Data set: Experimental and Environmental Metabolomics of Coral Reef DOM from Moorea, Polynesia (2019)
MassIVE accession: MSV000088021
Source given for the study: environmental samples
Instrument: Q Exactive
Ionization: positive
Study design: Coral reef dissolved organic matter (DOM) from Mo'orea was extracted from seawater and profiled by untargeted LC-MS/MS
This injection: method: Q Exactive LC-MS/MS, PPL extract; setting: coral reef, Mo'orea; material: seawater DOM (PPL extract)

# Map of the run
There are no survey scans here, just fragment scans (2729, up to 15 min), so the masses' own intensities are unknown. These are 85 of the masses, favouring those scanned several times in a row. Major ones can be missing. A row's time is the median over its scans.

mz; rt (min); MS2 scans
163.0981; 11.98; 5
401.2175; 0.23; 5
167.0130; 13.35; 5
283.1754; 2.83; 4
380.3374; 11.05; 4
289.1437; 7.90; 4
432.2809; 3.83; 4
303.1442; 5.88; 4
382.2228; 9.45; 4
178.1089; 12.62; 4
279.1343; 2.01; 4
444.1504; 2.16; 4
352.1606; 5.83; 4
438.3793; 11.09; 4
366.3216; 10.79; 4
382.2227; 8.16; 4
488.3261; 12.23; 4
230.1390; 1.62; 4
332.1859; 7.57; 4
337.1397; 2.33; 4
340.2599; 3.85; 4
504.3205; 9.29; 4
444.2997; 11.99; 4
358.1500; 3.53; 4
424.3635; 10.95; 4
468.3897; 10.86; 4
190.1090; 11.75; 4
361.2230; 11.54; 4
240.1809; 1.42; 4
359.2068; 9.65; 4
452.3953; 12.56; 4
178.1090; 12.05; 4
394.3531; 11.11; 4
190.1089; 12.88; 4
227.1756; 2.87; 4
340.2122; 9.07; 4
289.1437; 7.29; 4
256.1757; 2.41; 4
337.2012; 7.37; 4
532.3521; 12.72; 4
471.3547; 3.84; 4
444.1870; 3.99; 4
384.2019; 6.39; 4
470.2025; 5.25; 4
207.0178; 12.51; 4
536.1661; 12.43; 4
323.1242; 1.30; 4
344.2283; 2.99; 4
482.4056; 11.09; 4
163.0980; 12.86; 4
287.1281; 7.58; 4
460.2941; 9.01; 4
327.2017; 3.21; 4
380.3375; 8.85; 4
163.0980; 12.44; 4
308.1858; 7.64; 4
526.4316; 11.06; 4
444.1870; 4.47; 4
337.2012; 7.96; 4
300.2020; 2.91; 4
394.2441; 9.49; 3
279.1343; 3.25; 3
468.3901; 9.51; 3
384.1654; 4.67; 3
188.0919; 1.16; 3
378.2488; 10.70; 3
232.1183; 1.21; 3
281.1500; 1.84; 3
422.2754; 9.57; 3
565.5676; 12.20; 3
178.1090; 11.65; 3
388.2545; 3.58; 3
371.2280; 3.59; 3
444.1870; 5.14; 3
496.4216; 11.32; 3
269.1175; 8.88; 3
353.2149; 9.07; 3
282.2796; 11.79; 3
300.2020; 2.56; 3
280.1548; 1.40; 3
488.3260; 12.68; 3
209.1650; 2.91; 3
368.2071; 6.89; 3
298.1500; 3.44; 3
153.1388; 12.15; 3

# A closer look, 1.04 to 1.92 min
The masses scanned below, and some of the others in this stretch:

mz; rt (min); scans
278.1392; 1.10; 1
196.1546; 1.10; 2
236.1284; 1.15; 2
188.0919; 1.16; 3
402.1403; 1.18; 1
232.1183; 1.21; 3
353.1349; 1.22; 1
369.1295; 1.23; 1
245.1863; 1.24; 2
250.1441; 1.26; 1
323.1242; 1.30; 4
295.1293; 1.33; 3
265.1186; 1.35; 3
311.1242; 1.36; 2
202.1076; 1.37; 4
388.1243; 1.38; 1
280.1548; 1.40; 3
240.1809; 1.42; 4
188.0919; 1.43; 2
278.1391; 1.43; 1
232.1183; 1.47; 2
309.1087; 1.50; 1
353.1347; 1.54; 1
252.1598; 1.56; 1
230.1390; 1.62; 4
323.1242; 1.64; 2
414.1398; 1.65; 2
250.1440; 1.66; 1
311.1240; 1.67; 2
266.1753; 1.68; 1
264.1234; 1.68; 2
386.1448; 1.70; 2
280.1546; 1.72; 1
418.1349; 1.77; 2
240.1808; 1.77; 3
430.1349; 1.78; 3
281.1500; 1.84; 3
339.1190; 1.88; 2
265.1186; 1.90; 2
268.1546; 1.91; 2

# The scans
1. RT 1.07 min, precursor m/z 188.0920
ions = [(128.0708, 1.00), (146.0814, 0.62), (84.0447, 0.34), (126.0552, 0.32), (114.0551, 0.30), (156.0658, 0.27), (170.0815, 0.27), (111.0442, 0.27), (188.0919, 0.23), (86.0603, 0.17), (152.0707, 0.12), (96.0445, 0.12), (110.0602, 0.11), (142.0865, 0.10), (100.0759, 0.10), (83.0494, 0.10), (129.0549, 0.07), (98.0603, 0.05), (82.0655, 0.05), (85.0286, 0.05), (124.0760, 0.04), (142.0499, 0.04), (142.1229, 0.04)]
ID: The ion is C8H14NO4+. Class: Organooxygen compounds.
Peak assignments:
188.0919 C8H14NO4+ precursor
170.0815 C8H12NO3+ (loss of H2O)
156.0658 C7H10NO3+ (loss of CH4O)
152.0707 C8H10NO2+ (loss of 2 H2O)
146.0814 C6H12NO3+ (loss of C2H2O)
142.0865 C7H12NO2+ (loss of CH2O2)
142.0499 C6H8NO3+ (loss of C2H6O)
129.0549 C6H9O3+ (loss of C2H5NO)
128.0708 C6H10NO2+ (loss of C2H4O2)
126.0552 C6H8NO2+ (loss of C2H6O2)
124.0760 C7H10NO+ (loss of CH2O2 + H2O)
114.0551 C5H8NO2+ (loss of C3H6O2)
111.0442 C6H7O2+ (loss of C2H7NO2)
110.0602 C6H8NO+ (loss of C2H6O3)
100.0759 C5H10NO+ (loss of C3H4O3)
98.0603 C5H8NO+ (loss of C3H6O3)
96.0445 C5H6NO+ (loss of C3H8O3)
86.0603 C4H8NO+
85.0286 C4H5O2+
84.0447 C4H6NO+
83.0494 C5H7O+
82.0655 C5H8N+

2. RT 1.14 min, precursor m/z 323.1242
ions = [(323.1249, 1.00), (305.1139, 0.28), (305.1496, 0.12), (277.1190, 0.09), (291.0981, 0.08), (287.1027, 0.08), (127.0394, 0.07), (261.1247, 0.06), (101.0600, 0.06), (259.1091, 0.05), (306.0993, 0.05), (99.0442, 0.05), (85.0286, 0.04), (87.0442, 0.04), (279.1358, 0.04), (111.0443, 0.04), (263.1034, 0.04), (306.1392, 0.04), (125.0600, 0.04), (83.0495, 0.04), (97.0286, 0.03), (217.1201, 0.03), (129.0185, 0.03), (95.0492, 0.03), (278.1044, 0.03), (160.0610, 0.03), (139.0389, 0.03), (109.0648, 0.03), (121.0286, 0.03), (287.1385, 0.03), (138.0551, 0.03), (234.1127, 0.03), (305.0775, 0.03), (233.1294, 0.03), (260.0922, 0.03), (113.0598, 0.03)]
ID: The ion is C15H19N2O6+.
Peak assignments:
323.1249 C15H19N2O6+ precursor
305.1139 C15H17N2O5+ (loss of H2O)
291.0981 C14H15N2O5+ (loss of CH4O)
287.1027 C15H15N2O4+ (loss of 2 H2O)
277.1190 C14H17N2O4+ (loss of CH2O2)
263.1034 C13H15N2O4+ (loss of C2H4O2)
261.1247 C14H17N2O3+ (loss of CH2O3)
260.0922 C14H14NO4+ (loss of CH5NO2)
234.1127 C13H16NO3+ (loss of C2H3NO3)
233.1294 C13H17N2O2+ (loss of C2H2O4)
160.0610 C6H10NO4+
139.0389 C7H7O3+
138.0551 C7H8NO2+
129.0185 C5H5O4+
127.0394 C6H7O3+
125.0600 C7H9O2+
121.0286 C7H5O2+
113.0598 C6H9O2+
111.0443 C6H7O2+
109.0648 C7H9O+
101.0600 C5H9O2+
99.0442 C5H7O2+
97.0286 C5H5O2+
95.0492 C6H7O+
87.0442 C4H7O2+
85.0286 C4H5O2+
83.0495 C5H7O+

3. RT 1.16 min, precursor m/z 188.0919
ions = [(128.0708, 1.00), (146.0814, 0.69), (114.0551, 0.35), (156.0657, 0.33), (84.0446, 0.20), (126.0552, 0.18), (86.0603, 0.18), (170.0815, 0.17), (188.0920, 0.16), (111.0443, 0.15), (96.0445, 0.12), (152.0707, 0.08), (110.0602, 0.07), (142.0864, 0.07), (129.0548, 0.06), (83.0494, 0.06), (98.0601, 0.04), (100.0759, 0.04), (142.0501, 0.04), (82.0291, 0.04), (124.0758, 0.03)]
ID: The ion is C8H14NO4+.
Peak assignments:
188.0920 C8H14NO4+ precursor
170.0815 C8H12NO3+ (loss of H2O)
156.0657 C7H10NO3+ (loss of CH4O)
152.0707 C8H10NO2+ (loss of 2 H2O)
146.0814 C6H12NO3+ (loss of C2H2O)
142.0864 C7H12NO2+ (loss of CH2O2)
129.0548 C6H9O3+ (loss of C2H5NO)
128.0708 C6H10NO2+ (loss of C2H4O2)
126.0552 C6H8NO2+ (loss of C2H6O2)
114.0551 C5H8NO2+ (loss of C3H6O2)
111.0443 C6H7O2+ (loss of C2H7NO2)
110.0602 C6H8NO+ (loss of C2H6O3)
98.0601 C5H8NO+ (loss of C3H6O3)
96.0445 C5H6NO+ (loss of C3H8O3)
86.0603 C4H8NO+
84.0446 C4H6NO+
83.0494 C5H7O+

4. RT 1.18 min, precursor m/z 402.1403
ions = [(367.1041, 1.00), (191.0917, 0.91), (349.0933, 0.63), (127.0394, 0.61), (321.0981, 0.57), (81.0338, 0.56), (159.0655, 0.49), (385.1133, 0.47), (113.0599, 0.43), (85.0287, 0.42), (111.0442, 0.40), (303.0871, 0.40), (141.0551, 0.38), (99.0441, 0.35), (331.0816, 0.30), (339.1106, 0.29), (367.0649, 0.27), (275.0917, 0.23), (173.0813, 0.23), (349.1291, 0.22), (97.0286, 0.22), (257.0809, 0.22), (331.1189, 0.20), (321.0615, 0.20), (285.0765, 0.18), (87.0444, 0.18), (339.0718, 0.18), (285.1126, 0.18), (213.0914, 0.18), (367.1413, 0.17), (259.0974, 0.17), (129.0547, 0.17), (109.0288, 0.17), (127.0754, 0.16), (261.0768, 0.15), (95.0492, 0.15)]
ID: Ion C17H24NO10+, likely [M+NH4]+ of C17H20O10; structure open.
Peak assignments:
385.1133 C17H21O10+ (loss of NH3)
367.1041 C17H19O9+ (loss of H2O + NH3)
349.0933 C17H17O8+ (loss of 2 H2O + NH3)
339.0718 C15H15O9+
331.0816 C17H15O7+
321.0981 C16H17O7+
321.0615 C15H13O8+
303.0871 C16H15O6+
285.0765 C16H13O5+
275.0917 C15H15O5+
261.0768 C14H13O5+
259.0974 C15H15O4+
257.0809 C15H13O4+
213.0914 C14H13O2+
191.0917 C8H15O5+
173.0813 C8H13O4+
159.0655 C7H11O4+
141.0551 C7H9O3+
129.0547 C6H9O3+
127.0754 C7H11O2+
127.0394 C6H7O3+
113.0599 C6H9O2+
111.0442 C6H7O2+
109.0288 C6H5O2+
99.0441 C5H7O2+
97.0286 C5H5O2+
95.0492 C6H7O+
87.0444 C4H7O2+
85.0287 C4H5O2+
81.0338 C5H5O+

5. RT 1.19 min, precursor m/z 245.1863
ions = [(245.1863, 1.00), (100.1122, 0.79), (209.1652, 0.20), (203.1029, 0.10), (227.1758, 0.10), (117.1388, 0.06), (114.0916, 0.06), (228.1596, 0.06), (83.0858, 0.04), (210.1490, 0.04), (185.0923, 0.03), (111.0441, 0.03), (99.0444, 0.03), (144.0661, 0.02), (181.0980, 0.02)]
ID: Ion C12H25N2O3+, likely [M+H]+ of C12H24N2O3; structure open.
Peak assignments:
245.1863 C12H25N2O3+ precursor
228.1596 C12H22NO3+ (loss of NH3)
227.1758 C12H23N2O2+ (loss of H2O)
210.1490 C12H20NO2+ (loss of H2O + NH3)
209.1652 C12H21N2O+ (loss of 2 H2O)
117.1388 C6H17N2+
114.0916 C6H12NO+
100.1122 C6H14N+
83.0858 C6H11+
Structure candidates for C12H24N2O3 [M+H]+, most likely first:
10% 6-(6-aminohexylamino)-6-oxohexanoic acid, NCCCCCCNC(=O)CCCCC(=O)O (in silico)
90% other

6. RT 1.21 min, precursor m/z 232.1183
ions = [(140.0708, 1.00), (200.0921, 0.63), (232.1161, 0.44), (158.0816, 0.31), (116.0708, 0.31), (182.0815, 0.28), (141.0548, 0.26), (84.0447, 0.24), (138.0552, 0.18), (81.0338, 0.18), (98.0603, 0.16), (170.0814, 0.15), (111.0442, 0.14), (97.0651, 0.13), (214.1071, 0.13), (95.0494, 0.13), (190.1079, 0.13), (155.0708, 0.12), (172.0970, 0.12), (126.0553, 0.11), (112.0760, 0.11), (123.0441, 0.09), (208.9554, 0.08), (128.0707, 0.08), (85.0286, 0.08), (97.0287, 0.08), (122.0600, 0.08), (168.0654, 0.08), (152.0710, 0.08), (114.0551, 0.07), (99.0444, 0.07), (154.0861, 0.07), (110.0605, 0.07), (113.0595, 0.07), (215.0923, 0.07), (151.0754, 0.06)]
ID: The ion is C10H18NO5+.
Peak assignments:
232.1161 C10H18NO5+ precursor
215.0923 C10H15O5+ (loss of NH3)
214.1071 C10H16NO4+ (loss of H2O)
200.0921 C9H14NO4+ (loss of CH4O)
190.1079 C8H16NO4+ (loss of C2H2O)
182.0815 C9H12NO3+
172.0970 C8H14NO3+ (loss of C2H4O2)
170.0814 C8H12NO3+ (loss of C2H6O2)
168.0654 C8H10NO3+
158.0816 C7H12NO3+ (loss of C3H6O2)
155.0708 C8H11O3+ (loss of C2H7NO2)
154.0861 C8H12NO2+ (loss of C2H6O3)
152.0710 C8H10NO2+
151.0754 C9H11O2+
141.0548 C7H9O3+ (loss of C3H9NO2)
140.0708 C7H10NO2+ (loss of C3H8O3)
138.0552 C7H8NO2+
128.0707 C6H10NO2+
126.0553 C6H8NO2+
123.0441 C7H7O2+
122.0600 C7H8NO+
116.0708 C5H10NO2+
114.0551 C5H8NO2+
113.0595 C6H9O2+
112.0760 C6H10NO+
111.0442 C6H7O2+
110.0605 C6H8NO+
99.0444 C5H7O2+
98.0603 C5H8NO+
97.0651 C6H9O+
97.0287 C5H5O2+
95.0494 C6H7O+
85.0286 C4H5O2+
84.0447 C4H6NO+
81.0338 C5H5O+

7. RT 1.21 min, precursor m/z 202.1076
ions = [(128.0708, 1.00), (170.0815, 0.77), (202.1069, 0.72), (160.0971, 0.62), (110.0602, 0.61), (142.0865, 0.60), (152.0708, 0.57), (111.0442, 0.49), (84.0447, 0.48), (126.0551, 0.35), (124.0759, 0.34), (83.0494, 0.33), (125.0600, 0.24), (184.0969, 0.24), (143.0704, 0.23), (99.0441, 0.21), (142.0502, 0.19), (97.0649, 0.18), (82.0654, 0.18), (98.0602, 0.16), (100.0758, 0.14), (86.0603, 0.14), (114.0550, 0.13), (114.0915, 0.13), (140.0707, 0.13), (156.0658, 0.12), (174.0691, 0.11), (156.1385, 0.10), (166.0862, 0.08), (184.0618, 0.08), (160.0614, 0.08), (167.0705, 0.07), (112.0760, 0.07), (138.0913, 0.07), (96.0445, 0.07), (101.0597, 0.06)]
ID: The ion is C9H16NO4+.
Peak assignments:
202.1069 C9H16NO4+ precursor
184.0969 C9H14NO3+ (loss of H2O)
170.0815 C8H12NO3+ (loss of CH4O)
167.0705 C9H11O3+ (loss of H2O + NH3)
166.0862 C9H12NO2+ (loss of 2 H2O)
160.0971 C7H14NO3+ (loss of C2H2O)
160.0614 C6H10NO4+ (loss of C3H6)
156.0658 C7H10NO3+ (loss of C2H6O)
152.0708 C8H10NO2+
143.0704 C7H11O3+ (loss of C2H5NO)
142.0865 C7H12NO2+ (loss of C2H4O2)
142.0502 C6H8NO3+ (loss of C3H8O)
140.0707 C7H10NO2+ (loss of C2H6O2)
138.0913 C8H12NO+ (loss of CH2O2 + H2O)
128.0708 C6H10NO2+ (loss of C3H6O2)
126.0551 C6H8NO2+ (loss of C3H8O2)
125.0600 C7H9O2+ (loss of C2H7NO2)
124.0759 C7H10NO+ (loss of C2H6O3)
114.0915 C6H12NO+ (loss of C3H4O3)
114.0550 C5H8NO2+ (loss of C4H8O2)
112.0760 C6H10NO+ (loss of C3H6O3)
111.0442 C6H7O2+ (loss of C3H9NO2)
110.0602 C6H8NO+ (loss of C3H8O3)
101.0597 C5H9O2+
100.0758 C5H10NO+
99.0441 C5H7O2+
98.0602 C5H8NO+
97.0649 C6H9O+
96.0445 C5H6NO+
86.0603 C4H8NO+
84.0447 C4H6NO+
83.0494 C5H7O+
82.0654 C5H8N+

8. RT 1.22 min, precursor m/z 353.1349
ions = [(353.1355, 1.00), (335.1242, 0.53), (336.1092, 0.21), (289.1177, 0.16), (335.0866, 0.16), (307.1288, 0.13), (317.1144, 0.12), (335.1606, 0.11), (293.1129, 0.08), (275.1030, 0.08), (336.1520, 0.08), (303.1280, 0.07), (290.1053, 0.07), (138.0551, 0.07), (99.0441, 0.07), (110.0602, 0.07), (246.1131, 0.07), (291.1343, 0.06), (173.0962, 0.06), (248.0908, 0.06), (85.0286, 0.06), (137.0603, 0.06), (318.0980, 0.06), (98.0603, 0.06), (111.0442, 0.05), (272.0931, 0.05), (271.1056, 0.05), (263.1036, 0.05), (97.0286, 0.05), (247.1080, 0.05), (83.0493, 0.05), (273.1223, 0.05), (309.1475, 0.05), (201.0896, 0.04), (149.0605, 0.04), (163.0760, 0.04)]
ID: The ion is C16H21N2O7+.
Peak assignments:
353.1355 C16H21N2O7+ precursor
336.1092 C16H18NO7+ (loss of NH3)
335.1242 C16H19N2O6+ (loss of H2O)
318.0980 C16H16NO6+ (loss of H2O + NH3)
317.1144 C16H17N2O5+ (loss of 2 H2O)
307.1288 C15H19N2O5+ (loss of CH2O2)
293.1129 C14H17N2O5+ (loss of C2H4O2)
291.1343 C15H19N2O4+ (loss of CH2O3)
289.1177 C15H17N2O4+ (loss of CH2O2 + H2O)
275.1030 C14H15N2O4+ (loss of C2H6O3)
272.0931 C15H14NO4+
263.1036 C13H15N2O4+ (loss of C3H6O3)
247.1080 C13H15N2O3+
246.1131 C14H16NO3+
173.0962 C12H13O+
163.0760 C10H11O2+
149.0605 C9H9O2+
138.0551 C7H8NO2+
137.0603 C8H9O2+
111.0442 C6H7O2+
110.0602 C6H8NO+
99.0441 C5H7O2+
98.0603 C5H8NO+
97.0286 C5H5O2+
85.0286 C4H5O2+
83.0493 C5H7O+

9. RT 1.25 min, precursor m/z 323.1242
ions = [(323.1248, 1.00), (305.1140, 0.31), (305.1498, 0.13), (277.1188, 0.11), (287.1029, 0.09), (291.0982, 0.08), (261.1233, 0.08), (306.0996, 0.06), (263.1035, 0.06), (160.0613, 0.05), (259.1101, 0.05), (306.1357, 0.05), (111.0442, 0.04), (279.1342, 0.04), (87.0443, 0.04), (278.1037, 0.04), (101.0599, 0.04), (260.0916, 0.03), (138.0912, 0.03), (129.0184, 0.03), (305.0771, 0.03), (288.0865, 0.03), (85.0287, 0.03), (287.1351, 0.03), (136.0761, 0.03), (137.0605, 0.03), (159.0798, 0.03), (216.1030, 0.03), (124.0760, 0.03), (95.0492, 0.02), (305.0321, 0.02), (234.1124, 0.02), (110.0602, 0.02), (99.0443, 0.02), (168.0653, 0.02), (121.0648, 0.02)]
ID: The ion is C15H19N2O6+.
Peak assignments:
323.1248 C15H19N2O6+ precursor
305.1140 C15H17N2O5+ (loss of H2O)
291.0982 C14H15N2O5+ (loss of CH4O)
288.0865 C15H14NO5+ (loss of H2O + NH3)
287.1029 C15H15N2O4+ (loss of 2 H2O)
279.1342 C14H19N2O4+ (loss of CO2)
277.1188 C14H17N2O4+ (loss of CH2O2)
263.1035 C13H15N2O4+ (loss of C2H4O2)
261.1233 C14H17N2O3+ (loss of CH2O3)
260.0916 C14H14NO4+ (loss of CH5NO2)
234.1124 C13H16NO3+ (loss of C2H3NO3)
216.1030 C13H14NO2+
168.0653 C8H10NO3+
160.0613 C6H10NO4+
159.0798 C11H11O+
138.0912 C8H12NO+
137.0605 C8H9O2+
136.0761 C8H10NO+
129.0184 C5H5O4+
124.0760 C7H10NO+
121.0648 C8H9O+
111.0442 C6H7O2+
110.0602 C6H8NO+
101.0599 C5H9O2+
99.0443 C5H7O2+
95.0492 C6H7O+
87.0443 C4H7O2+
85.0287 C4H5O2+

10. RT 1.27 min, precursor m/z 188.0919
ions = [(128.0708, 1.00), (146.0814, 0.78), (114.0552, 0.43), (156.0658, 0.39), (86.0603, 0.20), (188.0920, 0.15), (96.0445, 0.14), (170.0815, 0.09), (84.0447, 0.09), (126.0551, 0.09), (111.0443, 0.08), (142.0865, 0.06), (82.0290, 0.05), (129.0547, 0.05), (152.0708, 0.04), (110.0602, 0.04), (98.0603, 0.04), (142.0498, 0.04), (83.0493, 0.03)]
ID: The ion is C8H14NO4+.
Peak assignments:
188.0920 C8H14NO4+ precursor
170.0815 C8H12NO3+ (loss of H2O)
156.0658 C7H10NO3+ (loss of CH4O)
152.0708 C8H10NO2+ (loss of 2 H2O)
146.0814 C6H12NO3+ (loss of C2H2O)
142.0865 C7H12NO2+ (loss of CH2O2)
129.0547 C6H9O3+ (loss of C2H5NO)
128.0708 C6H10NO2+ (loss of C2H4O2)
126.0551 C6H8NO2+ (loss of C2H6O2)
114.0552 C5H8NO2+ (loss of C3H6O2)
111.0443 C6H7O2+ (loss of C2H7NO2)
110.0602 C6H8NO+ (loss of C2H6O3)
96.0445 C5H6NO+ (loss of C3H8O3)
86.0603 C4H8NO+
84.0447 C4H6NO+
82.0290 C4H4NO+

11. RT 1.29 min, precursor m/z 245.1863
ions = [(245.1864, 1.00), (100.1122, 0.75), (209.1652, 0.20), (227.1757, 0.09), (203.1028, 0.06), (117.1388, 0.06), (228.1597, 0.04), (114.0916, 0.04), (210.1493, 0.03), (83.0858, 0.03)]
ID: Ion C12H25N2O3+, likely [M+H]+ of C12H24N2O3; structure open.
Peak assignments:
245.1864 C12H25N2O3+ precursor
228.1597 C12H22NO3+ (loss of NH3)
227.1757 C12H23N2O2+ (loss of H2O)
210.1493 C12H20NO2+ (loss of H2O + NH3)
209.1652 C12H21N2O+ (loss of 2 H2O)
117.1388 C6H17N2+
114.0916 C6H12NO+
100.1122 C6H14N+
Structure candidates for C12H24N2O3 [M+H]+, most likely first:
22% 6-(6-aminohexylamino)-6-oxohexanoic acid, NCCCCCCNC(=O)CCCCC(=O)O (in silico)
78% other

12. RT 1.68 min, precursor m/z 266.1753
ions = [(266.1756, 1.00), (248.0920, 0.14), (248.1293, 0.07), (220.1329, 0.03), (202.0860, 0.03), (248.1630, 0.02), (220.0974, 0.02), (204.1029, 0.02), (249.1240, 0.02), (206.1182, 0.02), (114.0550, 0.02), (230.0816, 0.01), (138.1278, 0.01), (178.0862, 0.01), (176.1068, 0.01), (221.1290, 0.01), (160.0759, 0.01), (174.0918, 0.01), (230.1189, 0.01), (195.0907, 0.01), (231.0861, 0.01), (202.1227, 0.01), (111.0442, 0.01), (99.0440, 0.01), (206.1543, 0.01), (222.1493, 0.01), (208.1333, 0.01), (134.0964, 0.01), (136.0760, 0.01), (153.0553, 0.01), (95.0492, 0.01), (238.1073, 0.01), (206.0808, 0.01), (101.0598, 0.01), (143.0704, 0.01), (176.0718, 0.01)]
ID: The ion is C15H24NO3+. This scan alone may not settle the call.

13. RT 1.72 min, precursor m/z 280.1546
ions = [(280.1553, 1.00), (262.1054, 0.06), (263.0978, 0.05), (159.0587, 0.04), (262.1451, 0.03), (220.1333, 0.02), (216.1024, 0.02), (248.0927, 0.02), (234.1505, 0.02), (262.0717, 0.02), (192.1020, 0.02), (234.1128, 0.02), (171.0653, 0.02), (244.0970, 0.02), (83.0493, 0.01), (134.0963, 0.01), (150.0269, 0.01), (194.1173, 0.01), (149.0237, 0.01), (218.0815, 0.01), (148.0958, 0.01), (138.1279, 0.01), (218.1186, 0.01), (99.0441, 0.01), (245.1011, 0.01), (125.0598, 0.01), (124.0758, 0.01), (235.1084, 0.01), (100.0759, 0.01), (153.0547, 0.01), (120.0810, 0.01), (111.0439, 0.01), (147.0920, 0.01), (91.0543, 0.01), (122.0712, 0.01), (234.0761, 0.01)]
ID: The ion is C15H22NO4+.
Peak assignments:
280.1553 C15H22NO4+ precursor
262.1451 C15H20NO3+ (loss of H2O)
234.1128 C13H16NO3+ (loss of C2H6O)
220.1333 C13H18NO2+ (loss of C2H4O2)
218.1186 C13H16NO2+ (loss of C2H6O2)
218.0815 C12H12NO3+
216.1024 C13H14NO2+
194.1173 C11H16NO2+ (loss of C4H6O2)
192.1020 C11H14NO2+ (loss of C4H8O2)
171.0653 C8H11O4+
153.0547 C8H9O3+
149.0237 C8H5O3+
138.1279 C9H16N+
134.0963 C9H12N+
125.0598 C7H9O2+
124.0758 C7H10NO+
120.0810 C8H10N+
111.0439 C6H7O2+
100.0759 C5H10NO+
99.0441 C5H7O2+
91.0543 C7H7+
83.0493 C5H7O+

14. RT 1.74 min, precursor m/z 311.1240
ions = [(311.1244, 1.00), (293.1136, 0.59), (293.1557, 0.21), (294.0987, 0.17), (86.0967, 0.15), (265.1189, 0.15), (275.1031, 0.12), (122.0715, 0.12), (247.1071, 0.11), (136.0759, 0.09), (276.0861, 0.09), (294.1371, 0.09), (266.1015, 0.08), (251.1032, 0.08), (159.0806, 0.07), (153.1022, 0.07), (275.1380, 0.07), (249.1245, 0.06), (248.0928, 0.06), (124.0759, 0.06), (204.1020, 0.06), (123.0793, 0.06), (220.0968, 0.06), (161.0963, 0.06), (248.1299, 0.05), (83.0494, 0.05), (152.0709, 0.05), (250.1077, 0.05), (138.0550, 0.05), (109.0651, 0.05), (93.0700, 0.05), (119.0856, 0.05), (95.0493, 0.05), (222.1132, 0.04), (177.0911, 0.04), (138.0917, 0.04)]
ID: Ion C14H19N2O6+, likely [M+H]+ of C14H18N2O6; structure open.
Peak assignments:
311.1244 C14H19N2O6+ precursor
294.0987 C14H16NO6+ (loss of NH3)
293.1136 C14H17N2O5+ (loss of H2O)
276.0861 C14H14NO5+ (loss of H2O + NH3)
275.1031 C14H15N2O4+ (loss of 2 H2O)
265.1189 C13H17N2O4+ (loss of CH2O2)
251.1032 C12H15N2O4+ (loss of C2H4O2)
250.1077 C13H16NO4+ (loss of CH3NO2)
249.1245 C13H17N2O3+ (loss of CH2O3)
248.0928 C13H14NO4+ (loss of CH5NO2)
247.1071 C13H15N2O3+ (loss of CH2O2 + H2O)
222.1132 C12H16NO3+ (loss of C2H3NO3)
220.0968 C12H14NO3+ (loss of C2H5NO3)
204.1020 C12H14NO2+
177.0911 C11H13O2+
161.0963 C11H13O+
159.0806 C11H11O+
153.1022 C8H13N2O+
152.0709 C8H10NO2+
138.0917 C8H12NO+
138.0550 C7H8NO2+
136.0759 C8H10NO+
124.0759 C7H10NO+
119.0856 C9H11+
109.0651 C7H9O+
95.0493 C6H7O+
93.0700 C7H9+
86.0967 C5H12N+
83.0494 C5H7O+

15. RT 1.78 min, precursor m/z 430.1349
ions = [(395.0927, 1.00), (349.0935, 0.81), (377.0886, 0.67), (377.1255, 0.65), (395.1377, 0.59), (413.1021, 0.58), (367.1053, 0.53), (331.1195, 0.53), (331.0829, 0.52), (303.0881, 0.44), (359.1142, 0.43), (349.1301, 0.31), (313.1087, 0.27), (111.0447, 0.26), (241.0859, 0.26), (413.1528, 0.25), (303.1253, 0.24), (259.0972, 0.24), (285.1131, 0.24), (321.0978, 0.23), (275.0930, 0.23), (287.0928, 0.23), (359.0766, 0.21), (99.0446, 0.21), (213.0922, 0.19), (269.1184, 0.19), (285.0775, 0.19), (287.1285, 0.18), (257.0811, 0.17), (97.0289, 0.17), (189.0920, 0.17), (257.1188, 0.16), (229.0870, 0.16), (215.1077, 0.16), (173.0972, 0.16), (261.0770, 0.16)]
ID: Ion C18H24NO11+, likely [M+NH4]+ of C18H20O11; structure open.

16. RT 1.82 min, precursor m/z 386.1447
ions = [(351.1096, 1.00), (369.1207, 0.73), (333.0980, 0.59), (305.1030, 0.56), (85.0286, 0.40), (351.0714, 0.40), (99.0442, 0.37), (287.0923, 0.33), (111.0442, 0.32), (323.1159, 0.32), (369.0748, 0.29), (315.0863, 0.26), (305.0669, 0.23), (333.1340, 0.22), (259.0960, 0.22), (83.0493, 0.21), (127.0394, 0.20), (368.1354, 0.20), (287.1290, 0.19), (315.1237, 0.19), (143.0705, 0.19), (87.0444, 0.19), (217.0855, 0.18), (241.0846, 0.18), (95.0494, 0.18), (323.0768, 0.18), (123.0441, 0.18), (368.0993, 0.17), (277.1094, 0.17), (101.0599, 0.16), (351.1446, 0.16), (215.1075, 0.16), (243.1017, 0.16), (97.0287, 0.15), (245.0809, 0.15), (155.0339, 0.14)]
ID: Ion C17H24NO9+, likely [M+NH4]+ of C17H20O9; structure open.
Peak assignments:
368.1354 C17H22NO8+ (loss of H2O)
333.0980 C17H17O7+ (loss of 2 H2O + NH3)
323.0768 C15H15O8+
315.0863 C17H15O6+
305.1030 C16H17O6+
305.0669 C15H13O7+
287.0923 C16H15O5+
259.0960 C15H15O4+
245.0809 C14H13O4+
243.1017 C15H15O3+
217.0855 C13H13O3+
215.1075 C14H15O2+
155.0339 C7H7O4+
143.0705 C7H11O3+
127.0394 C6H7O3+
123.0441 C7H7O2+
111.0442 C6H7O2+
101.0599 C5H9O2+
99.0442 C5H7O2+
97.0287 C5H5O2+
95.0494 C6H7O+
87.0444 C4H7O2+
85.0286 C4H5O2+
83.0493 C5H7O+

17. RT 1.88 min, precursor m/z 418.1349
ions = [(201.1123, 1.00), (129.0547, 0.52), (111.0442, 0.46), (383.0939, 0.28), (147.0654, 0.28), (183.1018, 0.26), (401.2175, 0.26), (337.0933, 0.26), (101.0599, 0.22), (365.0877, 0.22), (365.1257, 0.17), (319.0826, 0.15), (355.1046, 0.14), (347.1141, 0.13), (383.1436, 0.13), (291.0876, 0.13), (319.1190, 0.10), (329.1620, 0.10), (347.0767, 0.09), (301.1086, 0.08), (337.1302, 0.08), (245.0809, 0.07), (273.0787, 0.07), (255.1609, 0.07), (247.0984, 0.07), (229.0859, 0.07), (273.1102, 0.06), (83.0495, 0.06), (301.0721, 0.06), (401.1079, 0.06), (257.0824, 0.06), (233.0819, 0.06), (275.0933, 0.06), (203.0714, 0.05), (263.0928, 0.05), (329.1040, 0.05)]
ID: Best ion formula, uncertain: C17H24NO11+.
Peak assignments:
401.1079 C17H21O11+ (loss of NH3)
365.0877 C17H17O9+ (loss of 2 H2O + NH3)
347.0767 C17H15O8+
337.0933 C16H17O8+
319.0826 C16H15O7+
301.0721 C16H13O6+
291.0876 C15H15O6+
245.0809 C14H13O4+
233.0819 C13H13O4+
229.0859 C14H13O3+
203.0714 C12H11O3+
201.1123 C10H17O4+
183.1018 C10H15O3+
147.0654 C6H11O4+
129.0547 C6H9O3+
111.0442 C6H7O2+
101.0599 C5H9O2+
83.0495 C5H7O+

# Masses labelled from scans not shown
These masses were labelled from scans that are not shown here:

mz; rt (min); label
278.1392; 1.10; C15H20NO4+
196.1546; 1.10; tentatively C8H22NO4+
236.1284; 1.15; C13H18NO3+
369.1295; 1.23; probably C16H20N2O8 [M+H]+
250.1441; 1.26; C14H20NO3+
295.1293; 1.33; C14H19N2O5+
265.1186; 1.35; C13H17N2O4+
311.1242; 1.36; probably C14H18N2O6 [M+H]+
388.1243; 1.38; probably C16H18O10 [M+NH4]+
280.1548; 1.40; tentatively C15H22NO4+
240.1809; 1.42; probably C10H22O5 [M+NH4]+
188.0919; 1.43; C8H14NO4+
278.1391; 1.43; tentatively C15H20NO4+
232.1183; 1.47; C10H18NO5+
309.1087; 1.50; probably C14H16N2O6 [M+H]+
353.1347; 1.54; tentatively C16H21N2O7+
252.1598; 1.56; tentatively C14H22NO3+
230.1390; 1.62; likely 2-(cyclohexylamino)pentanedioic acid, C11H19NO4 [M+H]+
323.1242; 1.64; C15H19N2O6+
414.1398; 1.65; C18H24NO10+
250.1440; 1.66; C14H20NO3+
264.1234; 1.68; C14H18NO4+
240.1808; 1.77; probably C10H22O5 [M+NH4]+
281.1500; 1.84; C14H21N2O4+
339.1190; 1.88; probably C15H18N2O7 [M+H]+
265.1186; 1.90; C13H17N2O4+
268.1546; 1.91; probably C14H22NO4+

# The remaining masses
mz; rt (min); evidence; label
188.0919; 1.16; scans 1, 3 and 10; C8H14NO4+
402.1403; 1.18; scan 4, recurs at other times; probably C17H20O10 [M+NH4]+ (perhaps background, or a peak's tail)
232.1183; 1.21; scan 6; C10H18NO5+
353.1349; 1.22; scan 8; C16H21N2O7+
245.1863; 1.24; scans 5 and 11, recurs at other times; probably C12H24N2O3 [M+H]+ (perhaps background, or a peak's tail)
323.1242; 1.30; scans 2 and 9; C15H19N2O6+
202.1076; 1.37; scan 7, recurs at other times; C9H16NO4+ (perhaps background, or a peak's tail)
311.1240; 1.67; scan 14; probably C14H18N2O6 [M+H]+
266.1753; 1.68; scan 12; probably C15H24NO3+
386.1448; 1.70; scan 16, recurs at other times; probably C17H20O9 [M+NH4]+ (perhaps background, or a peak's tail)
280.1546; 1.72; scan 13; C15H22NO4+
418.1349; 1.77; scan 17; tentatively C17H24NO11+
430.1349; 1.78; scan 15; probably C18H20O11 [M+NH4]+